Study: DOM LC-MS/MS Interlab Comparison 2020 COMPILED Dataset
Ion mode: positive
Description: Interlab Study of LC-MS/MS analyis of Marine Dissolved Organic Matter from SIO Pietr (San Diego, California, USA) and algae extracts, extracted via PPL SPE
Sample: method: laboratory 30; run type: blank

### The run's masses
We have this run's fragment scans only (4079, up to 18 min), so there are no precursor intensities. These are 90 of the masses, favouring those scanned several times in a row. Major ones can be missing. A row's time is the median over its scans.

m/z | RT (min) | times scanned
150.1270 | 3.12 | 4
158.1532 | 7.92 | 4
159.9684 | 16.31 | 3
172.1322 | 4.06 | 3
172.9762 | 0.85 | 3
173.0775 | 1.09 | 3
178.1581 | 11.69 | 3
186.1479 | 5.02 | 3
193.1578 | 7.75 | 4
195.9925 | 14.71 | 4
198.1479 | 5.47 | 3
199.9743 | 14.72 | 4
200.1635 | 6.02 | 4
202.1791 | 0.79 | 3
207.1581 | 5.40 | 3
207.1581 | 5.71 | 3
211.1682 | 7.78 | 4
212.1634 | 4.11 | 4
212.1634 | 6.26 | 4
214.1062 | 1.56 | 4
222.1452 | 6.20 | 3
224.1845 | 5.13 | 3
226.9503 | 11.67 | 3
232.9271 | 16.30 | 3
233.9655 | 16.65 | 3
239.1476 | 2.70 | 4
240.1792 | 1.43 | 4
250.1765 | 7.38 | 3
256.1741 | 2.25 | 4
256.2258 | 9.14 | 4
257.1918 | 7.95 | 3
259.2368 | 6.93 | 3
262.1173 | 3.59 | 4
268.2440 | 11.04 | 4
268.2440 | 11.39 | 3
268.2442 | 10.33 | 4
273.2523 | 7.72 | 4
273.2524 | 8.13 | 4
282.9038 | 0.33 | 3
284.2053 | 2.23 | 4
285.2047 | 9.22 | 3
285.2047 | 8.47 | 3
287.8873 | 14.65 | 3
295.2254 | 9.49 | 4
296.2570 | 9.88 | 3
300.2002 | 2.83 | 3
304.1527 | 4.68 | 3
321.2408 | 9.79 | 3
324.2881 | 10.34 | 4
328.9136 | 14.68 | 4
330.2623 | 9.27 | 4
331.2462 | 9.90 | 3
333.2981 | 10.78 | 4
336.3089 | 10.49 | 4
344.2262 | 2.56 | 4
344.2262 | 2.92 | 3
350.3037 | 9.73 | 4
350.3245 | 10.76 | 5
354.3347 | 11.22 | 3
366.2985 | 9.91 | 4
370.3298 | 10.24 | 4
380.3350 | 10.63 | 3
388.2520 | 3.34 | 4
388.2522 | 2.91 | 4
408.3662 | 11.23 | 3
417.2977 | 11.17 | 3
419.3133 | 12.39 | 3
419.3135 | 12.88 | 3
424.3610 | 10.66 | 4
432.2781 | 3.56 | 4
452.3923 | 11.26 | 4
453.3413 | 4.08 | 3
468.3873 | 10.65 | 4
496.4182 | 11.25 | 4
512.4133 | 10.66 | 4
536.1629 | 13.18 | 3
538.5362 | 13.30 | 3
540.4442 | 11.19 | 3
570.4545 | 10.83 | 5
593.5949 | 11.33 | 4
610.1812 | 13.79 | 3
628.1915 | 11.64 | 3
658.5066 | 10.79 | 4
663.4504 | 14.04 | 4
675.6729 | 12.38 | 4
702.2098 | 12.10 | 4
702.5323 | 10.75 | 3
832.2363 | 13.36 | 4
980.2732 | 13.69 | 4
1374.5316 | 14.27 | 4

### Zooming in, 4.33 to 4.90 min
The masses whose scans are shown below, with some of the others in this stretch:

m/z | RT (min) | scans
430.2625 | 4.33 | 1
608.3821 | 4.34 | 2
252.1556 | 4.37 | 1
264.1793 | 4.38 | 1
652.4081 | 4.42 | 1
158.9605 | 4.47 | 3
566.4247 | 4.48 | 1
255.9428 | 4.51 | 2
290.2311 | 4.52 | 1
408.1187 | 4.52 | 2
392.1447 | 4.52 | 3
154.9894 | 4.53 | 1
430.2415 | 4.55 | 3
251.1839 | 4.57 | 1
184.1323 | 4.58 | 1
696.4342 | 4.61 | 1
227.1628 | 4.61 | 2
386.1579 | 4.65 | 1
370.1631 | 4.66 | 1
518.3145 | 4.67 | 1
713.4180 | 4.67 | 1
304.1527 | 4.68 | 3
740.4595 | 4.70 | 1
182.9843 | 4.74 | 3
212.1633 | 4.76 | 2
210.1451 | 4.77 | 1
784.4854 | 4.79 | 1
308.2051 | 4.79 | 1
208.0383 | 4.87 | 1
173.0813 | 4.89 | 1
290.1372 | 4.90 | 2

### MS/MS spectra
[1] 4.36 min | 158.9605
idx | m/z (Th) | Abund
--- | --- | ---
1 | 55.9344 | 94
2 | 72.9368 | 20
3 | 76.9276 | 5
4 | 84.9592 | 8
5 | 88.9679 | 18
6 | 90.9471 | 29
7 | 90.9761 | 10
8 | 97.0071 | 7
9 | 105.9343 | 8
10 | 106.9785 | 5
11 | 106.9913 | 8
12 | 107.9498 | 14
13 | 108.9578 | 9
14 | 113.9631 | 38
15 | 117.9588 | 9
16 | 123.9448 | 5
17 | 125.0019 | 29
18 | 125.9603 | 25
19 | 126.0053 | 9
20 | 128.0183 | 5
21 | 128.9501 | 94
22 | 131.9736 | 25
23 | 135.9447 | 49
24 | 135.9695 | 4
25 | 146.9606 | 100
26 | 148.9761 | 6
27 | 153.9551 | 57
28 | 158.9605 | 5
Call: Reads as inorganic or metal-containing ion.

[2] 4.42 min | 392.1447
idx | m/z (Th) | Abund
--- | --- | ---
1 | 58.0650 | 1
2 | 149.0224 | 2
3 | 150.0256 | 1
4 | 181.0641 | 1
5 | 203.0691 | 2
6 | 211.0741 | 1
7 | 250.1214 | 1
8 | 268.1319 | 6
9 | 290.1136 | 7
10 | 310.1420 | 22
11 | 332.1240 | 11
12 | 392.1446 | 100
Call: Fragment formulas: 332.1240 C19H19NNaO3+, 310.1420 C19H20NO3+. [M+Na]+ of C21H23NO5, probably Diacetylmorphine (Heroin), CC(=O)Oc1ccc2c3c1OC1C(OC(C)=O)C=CC4C(C2)N(C)CCC341. Class: Morphinans.
Candidates for C21H23NO5 [M+Na]+, with the chance of each: 81% Diacetylmorphine (Heroin), CC(=O)Oc1ccc2c3c1OC1C(OC(C)=O)C=CC4C(C2)N(C)CCC341; 6% CC(=O)OC12CCC(=O)C3Oc4c(C)ccc5c4C31CCN(C(C)=O)C2C5; 3% COc1ccc2c3c1OC1C(OC(C)=O)=CCC4C(C2)N(C(C)=O)CCC314; 10% something else

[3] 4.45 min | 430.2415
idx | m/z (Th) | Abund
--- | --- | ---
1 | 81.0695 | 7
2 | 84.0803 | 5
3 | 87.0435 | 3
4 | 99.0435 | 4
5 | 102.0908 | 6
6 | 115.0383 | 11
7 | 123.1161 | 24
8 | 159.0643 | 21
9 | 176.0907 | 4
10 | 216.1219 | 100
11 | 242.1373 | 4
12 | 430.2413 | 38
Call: Tentatively COC(=O)CCC(=O)OCCN1C(C)(C)CC(OC(=O)CCC(=O)OC)CC1(C)C (C21H35NO8, [M+H]+). Class: Carboxylic acids and derivatives.
Candidates for C21H35NO8 [M+H]+, with the chance of each: 67% COC(=O)CCC(=O)OCCN1C(C)(C)CC(OC(=O)CCC(=O)OC)CC1(C)C; 33% something else

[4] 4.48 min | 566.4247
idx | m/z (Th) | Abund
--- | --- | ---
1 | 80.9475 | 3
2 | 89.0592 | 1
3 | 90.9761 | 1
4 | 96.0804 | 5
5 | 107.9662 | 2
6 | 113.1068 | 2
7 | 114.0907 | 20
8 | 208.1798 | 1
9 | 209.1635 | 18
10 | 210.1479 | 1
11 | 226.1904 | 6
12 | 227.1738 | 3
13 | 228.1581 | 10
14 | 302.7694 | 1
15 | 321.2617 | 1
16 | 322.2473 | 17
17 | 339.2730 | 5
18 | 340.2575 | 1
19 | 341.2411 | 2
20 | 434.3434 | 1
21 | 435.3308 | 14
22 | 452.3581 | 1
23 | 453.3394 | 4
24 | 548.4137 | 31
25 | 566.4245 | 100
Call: Tentatively O=C1CCCCCNC(=O)CCCCCNC(=O)CCCCCNC(=O)CCCCCNC(=O)CCCCCN1 (C30H55N5O5, [M+H]+).
Candidates for C30H55N5O5 [M+H]+, with the chance of each: 58% O=C1CCCCCNC(=O)CCCCCNC(=O)CCCCCNC(=O)CCCCCNC(=O)CCCCCN1; 42% something else

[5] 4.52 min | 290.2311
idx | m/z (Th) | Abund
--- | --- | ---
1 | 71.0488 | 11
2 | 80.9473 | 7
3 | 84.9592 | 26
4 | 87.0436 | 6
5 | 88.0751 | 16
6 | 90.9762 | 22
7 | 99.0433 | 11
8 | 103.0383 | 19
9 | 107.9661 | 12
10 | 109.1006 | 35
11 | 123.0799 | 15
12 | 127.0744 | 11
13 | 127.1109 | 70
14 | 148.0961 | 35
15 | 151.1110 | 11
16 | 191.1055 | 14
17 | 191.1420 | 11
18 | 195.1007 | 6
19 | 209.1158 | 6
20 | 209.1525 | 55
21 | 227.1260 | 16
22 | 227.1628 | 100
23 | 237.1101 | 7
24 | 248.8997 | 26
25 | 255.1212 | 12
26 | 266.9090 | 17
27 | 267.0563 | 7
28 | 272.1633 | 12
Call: Tentative composition C15H32NO4+.
Candidates for C15H28O4 [M+NH4]+, with the chance of each: 10% Diethyl undecanedioate, CCOC(=O)CCCCCCCCCC(=O)OCC; 90% something else

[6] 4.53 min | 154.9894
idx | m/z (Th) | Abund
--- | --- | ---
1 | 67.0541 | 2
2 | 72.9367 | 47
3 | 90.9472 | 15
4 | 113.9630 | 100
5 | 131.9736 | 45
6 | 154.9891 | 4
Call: Reads as inorganic or metal-containing ion.

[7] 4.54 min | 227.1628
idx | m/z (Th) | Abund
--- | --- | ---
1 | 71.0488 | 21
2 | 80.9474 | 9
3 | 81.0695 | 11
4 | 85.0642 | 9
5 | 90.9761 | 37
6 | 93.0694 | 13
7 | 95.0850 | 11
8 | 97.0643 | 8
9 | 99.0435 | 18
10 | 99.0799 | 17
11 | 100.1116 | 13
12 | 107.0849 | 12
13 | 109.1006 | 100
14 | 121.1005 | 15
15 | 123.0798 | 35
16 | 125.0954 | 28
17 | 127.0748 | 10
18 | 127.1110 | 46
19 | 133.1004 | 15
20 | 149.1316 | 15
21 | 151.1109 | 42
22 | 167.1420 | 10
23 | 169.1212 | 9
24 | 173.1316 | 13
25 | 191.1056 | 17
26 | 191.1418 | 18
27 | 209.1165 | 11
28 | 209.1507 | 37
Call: Ion C13H23O3+, likely [M+H]+ of C13H22O3; structure open.
Candidates for C13H22O3 [M+H]+, with the chance of each: 19% 6,6-dimethyl-2,5,10-undecanetrione, CC(=O)CCCC(C)(C)C(=O)CCC(C)=O; 81% something else

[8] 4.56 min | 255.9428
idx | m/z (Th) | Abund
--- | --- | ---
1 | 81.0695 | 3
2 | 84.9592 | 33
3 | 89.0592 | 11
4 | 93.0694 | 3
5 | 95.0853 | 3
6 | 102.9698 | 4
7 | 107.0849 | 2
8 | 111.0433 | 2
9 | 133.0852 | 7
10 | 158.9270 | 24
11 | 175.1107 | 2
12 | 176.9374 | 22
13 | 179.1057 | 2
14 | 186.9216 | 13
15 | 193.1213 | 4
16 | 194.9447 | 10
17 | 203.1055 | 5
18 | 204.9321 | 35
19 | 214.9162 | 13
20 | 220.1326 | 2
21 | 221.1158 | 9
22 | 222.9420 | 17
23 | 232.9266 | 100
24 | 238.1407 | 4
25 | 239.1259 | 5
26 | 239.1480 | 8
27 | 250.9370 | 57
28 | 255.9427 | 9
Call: Reads as inorganic or metal-containing ion.

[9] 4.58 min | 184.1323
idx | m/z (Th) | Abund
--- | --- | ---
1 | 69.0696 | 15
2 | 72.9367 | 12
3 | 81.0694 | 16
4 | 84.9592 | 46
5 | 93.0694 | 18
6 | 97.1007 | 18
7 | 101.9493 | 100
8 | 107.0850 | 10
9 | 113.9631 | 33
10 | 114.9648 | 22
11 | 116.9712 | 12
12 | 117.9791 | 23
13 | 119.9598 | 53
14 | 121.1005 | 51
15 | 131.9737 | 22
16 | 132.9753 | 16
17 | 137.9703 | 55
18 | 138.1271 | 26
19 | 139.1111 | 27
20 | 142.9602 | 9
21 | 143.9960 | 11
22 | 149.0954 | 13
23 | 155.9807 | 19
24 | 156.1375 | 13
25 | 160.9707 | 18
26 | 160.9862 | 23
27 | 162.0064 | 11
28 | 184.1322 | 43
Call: Tentative composition C10H18NO2+. Much of the strong signal is not assigned to this ion.

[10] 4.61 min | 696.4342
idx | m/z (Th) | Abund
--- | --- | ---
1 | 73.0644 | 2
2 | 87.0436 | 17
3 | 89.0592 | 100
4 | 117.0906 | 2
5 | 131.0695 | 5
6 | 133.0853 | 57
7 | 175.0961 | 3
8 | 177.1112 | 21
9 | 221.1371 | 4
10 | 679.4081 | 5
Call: [M+NH4]+ of C30H62O16, probably HO-PEG15-OH, OCCOCCOCCOCCOCCOCCOCCOCCOCCOCCOCCOCCOCCOCCOCCO. Class: Organooxygen compounds.
Candidates for C30H62O16 [M+NH4]+, with the chance of each: 89% HO-PEG15-OH, OCCOCCOCCOCCOCCOCCOCCOCCOCCOCCOCCOCCOCCOCCOCCO; 11% something else

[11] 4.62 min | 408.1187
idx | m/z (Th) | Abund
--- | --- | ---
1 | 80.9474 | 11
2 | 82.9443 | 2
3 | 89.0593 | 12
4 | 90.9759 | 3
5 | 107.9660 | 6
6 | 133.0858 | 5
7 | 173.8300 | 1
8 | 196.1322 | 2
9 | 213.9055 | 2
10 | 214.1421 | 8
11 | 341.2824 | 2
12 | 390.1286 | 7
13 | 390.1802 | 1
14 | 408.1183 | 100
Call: Comes out with scan 2, and together they fit one molecule, C21H23NO5, as [M+Na]+ there and [M+K]+ here. That would make the ion C21H23KNO5+.

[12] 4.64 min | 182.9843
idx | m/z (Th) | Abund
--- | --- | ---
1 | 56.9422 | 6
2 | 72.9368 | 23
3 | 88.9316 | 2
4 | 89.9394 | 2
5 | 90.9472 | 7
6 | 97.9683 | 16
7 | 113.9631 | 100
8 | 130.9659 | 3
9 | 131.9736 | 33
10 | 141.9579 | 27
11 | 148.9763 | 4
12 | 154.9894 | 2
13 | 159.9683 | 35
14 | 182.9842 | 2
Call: Reads as inorganic or metal-containing ion.

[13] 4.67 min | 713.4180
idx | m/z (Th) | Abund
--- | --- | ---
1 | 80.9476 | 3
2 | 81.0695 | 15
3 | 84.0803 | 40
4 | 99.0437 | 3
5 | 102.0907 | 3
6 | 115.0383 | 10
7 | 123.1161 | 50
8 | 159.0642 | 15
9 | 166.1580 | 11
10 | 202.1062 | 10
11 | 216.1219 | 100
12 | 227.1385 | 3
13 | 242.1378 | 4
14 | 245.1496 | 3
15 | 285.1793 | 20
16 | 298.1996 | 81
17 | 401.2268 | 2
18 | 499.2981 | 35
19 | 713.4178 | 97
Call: Tentative composition C36H61N2O12+.

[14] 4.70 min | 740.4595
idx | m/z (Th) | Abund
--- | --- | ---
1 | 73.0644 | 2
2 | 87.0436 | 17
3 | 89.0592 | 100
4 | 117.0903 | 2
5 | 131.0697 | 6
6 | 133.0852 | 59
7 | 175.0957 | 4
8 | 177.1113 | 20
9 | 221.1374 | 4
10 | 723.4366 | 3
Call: [M+NH4]+ of C32H66O17, probably HO-PEG16-OH, OCCOCCOCCOCCOCCOCCOCCOCCOCCOCCOCCOCCOCCOCCOCCOCCO. Class: Organooxygen compounds.
Candidates for C32H66O17 [M+NH4]+, with the chance of each: 84% HO-PEG16-OH, OCCOCCOCCOCCOCCOCCOCCOCCOCCOCCOCCOCCOCCOCCOCCOCCO; 16% something else

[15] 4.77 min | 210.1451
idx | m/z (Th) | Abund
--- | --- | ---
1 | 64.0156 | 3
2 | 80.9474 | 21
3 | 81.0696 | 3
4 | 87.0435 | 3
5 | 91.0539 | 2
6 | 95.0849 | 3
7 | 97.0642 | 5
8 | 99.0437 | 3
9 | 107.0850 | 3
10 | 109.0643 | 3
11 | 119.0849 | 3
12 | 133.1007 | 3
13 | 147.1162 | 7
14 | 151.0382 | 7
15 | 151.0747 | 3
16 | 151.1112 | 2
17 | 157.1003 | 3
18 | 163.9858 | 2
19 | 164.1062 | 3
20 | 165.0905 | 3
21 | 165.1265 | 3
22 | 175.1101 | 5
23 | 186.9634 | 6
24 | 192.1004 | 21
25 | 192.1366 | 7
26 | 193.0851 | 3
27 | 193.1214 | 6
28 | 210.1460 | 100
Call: Composition C10H21NNaO2+; not identified further. This ion alone may not settle the call.

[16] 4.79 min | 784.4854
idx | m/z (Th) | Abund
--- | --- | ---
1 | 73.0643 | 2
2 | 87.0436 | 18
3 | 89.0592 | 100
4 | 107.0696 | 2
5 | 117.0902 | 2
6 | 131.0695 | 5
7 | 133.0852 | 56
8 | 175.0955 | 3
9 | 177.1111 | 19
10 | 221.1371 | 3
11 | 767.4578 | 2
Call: [M+NH4]+ of C34H70O18, probably HO-PEG17-OH, OCCOCCOCCOCCOCCOCCOCCOCCOCCOCCOCCOCCOCCOCCOCCOCCOCCO. Class: Organooxygen compounds.
Candidates for C34H70O18 [M+NH4]+, with the chance of each: 87% HO-PEG17-OH, OCCOCCOCCOCCOCCOCCOCCOCCOCCOCCOCCOCCOCCOCCOCCOCCOCCO; 13% something else

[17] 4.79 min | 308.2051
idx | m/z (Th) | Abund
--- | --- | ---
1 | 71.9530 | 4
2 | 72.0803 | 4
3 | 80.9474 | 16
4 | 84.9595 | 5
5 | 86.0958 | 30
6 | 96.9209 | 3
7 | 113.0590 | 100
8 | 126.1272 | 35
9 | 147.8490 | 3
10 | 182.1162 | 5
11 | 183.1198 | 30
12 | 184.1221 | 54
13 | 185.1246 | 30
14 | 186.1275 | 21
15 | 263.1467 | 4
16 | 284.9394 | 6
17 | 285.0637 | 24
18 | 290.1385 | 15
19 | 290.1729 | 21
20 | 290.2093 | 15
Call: Tentative composition C14H30NO6+. This ion alone may not settle the call.

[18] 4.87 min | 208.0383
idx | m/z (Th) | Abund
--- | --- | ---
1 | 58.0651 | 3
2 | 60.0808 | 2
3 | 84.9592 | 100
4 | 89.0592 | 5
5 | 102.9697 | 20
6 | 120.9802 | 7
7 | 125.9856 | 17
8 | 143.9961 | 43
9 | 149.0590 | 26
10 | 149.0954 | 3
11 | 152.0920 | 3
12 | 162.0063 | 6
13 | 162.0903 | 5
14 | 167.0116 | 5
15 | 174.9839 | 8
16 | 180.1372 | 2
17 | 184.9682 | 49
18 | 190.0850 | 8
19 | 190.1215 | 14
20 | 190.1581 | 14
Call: Likely calcium adduct ion: CaC7H10N3O2+.

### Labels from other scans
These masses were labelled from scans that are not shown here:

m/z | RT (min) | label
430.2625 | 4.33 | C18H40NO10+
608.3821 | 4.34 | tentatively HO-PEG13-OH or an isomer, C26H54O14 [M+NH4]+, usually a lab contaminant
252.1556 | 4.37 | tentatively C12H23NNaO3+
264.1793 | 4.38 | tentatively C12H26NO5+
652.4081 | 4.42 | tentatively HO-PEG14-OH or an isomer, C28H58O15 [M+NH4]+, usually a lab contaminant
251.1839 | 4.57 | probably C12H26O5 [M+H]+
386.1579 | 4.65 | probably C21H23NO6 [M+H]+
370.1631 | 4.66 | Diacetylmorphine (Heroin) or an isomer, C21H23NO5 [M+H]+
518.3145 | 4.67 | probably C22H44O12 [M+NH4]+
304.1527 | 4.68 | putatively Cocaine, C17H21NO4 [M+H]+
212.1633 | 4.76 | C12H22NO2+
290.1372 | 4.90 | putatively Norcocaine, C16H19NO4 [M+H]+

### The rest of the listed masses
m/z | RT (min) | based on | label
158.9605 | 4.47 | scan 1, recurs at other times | probably an inorganic or metal-containing ion (perhaps background, or a peak's tail)
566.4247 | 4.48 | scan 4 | tentatively O=C1CCCCCNC(=O)CCCCCNC(=O)CCCCCNC(=O)CCCCCNC(=O)CCCCCN1, C30H55N5O5 [M+H]+, usually a lab contaminant
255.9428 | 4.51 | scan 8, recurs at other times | probably an inorganic or metal-containing ion (perhaps background, or a peak's tail)
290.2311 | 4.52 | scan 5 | tentatively C15H32NO4+
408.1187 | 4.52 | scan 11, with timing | probably [M+K]+ of the molecule that gives 392.1447 (likely Diacetylmorphine (Heroin))
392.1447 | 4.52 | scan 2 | likely Diacetylmorphine (Heroin), C21H23NO5 [M+Na]+
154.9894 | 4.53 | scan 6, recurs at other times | probably an inorganic or metal-containing ion (perhaps background, or a peak's tail)
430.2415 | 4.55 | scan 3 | tentatively COC(=O)CCC(=O)OCCN1C(C)(C)CC(OC(=O)CCC(=O)OC)CC1(C)C, C21H35NO8 [M+H]+, usually a lab contaminant
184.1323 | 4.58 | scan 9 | tentatively C10H18NO2+ (the spectrum may be mixed)
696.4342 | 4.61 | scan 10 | likely HO-PEG15-OH, C30H62O16 [M+NH4]+, usually a lab contaminant
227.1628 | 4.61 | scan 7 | probably C13H22O3 [M+H]+
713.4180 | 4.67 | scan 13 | tentatively C36H61N2O12+
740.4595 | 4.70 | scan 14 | likely HO-PEG16-OH, C32H66O17 [M+NH4]+, usually a lab contaminant
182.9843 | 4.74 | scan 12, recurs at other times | probably an inorganic or metal-containing ion (perhaps background, or a peak's tail)
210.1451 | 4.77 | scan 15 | probably C10H21NNaO2+
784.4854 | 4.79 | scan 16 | likely HO-PEG17-OH, C34H70O18 [M+NH4]+, usually a lab contaminant
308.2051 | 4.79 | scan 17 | tentatively C14H30NO6+
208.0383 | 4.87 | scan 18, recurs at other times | probably a calcium adduct ion (perhaps background, or a peak's tail)
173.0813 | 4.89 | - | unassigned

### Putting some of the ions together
- At 4.52 min, 2 masses probably come from one molecule, likely Diacetylmorphine (Heroin) (C21H23NO5): 392.1447 [M+Na]+ and 408.1187 [M+K]+.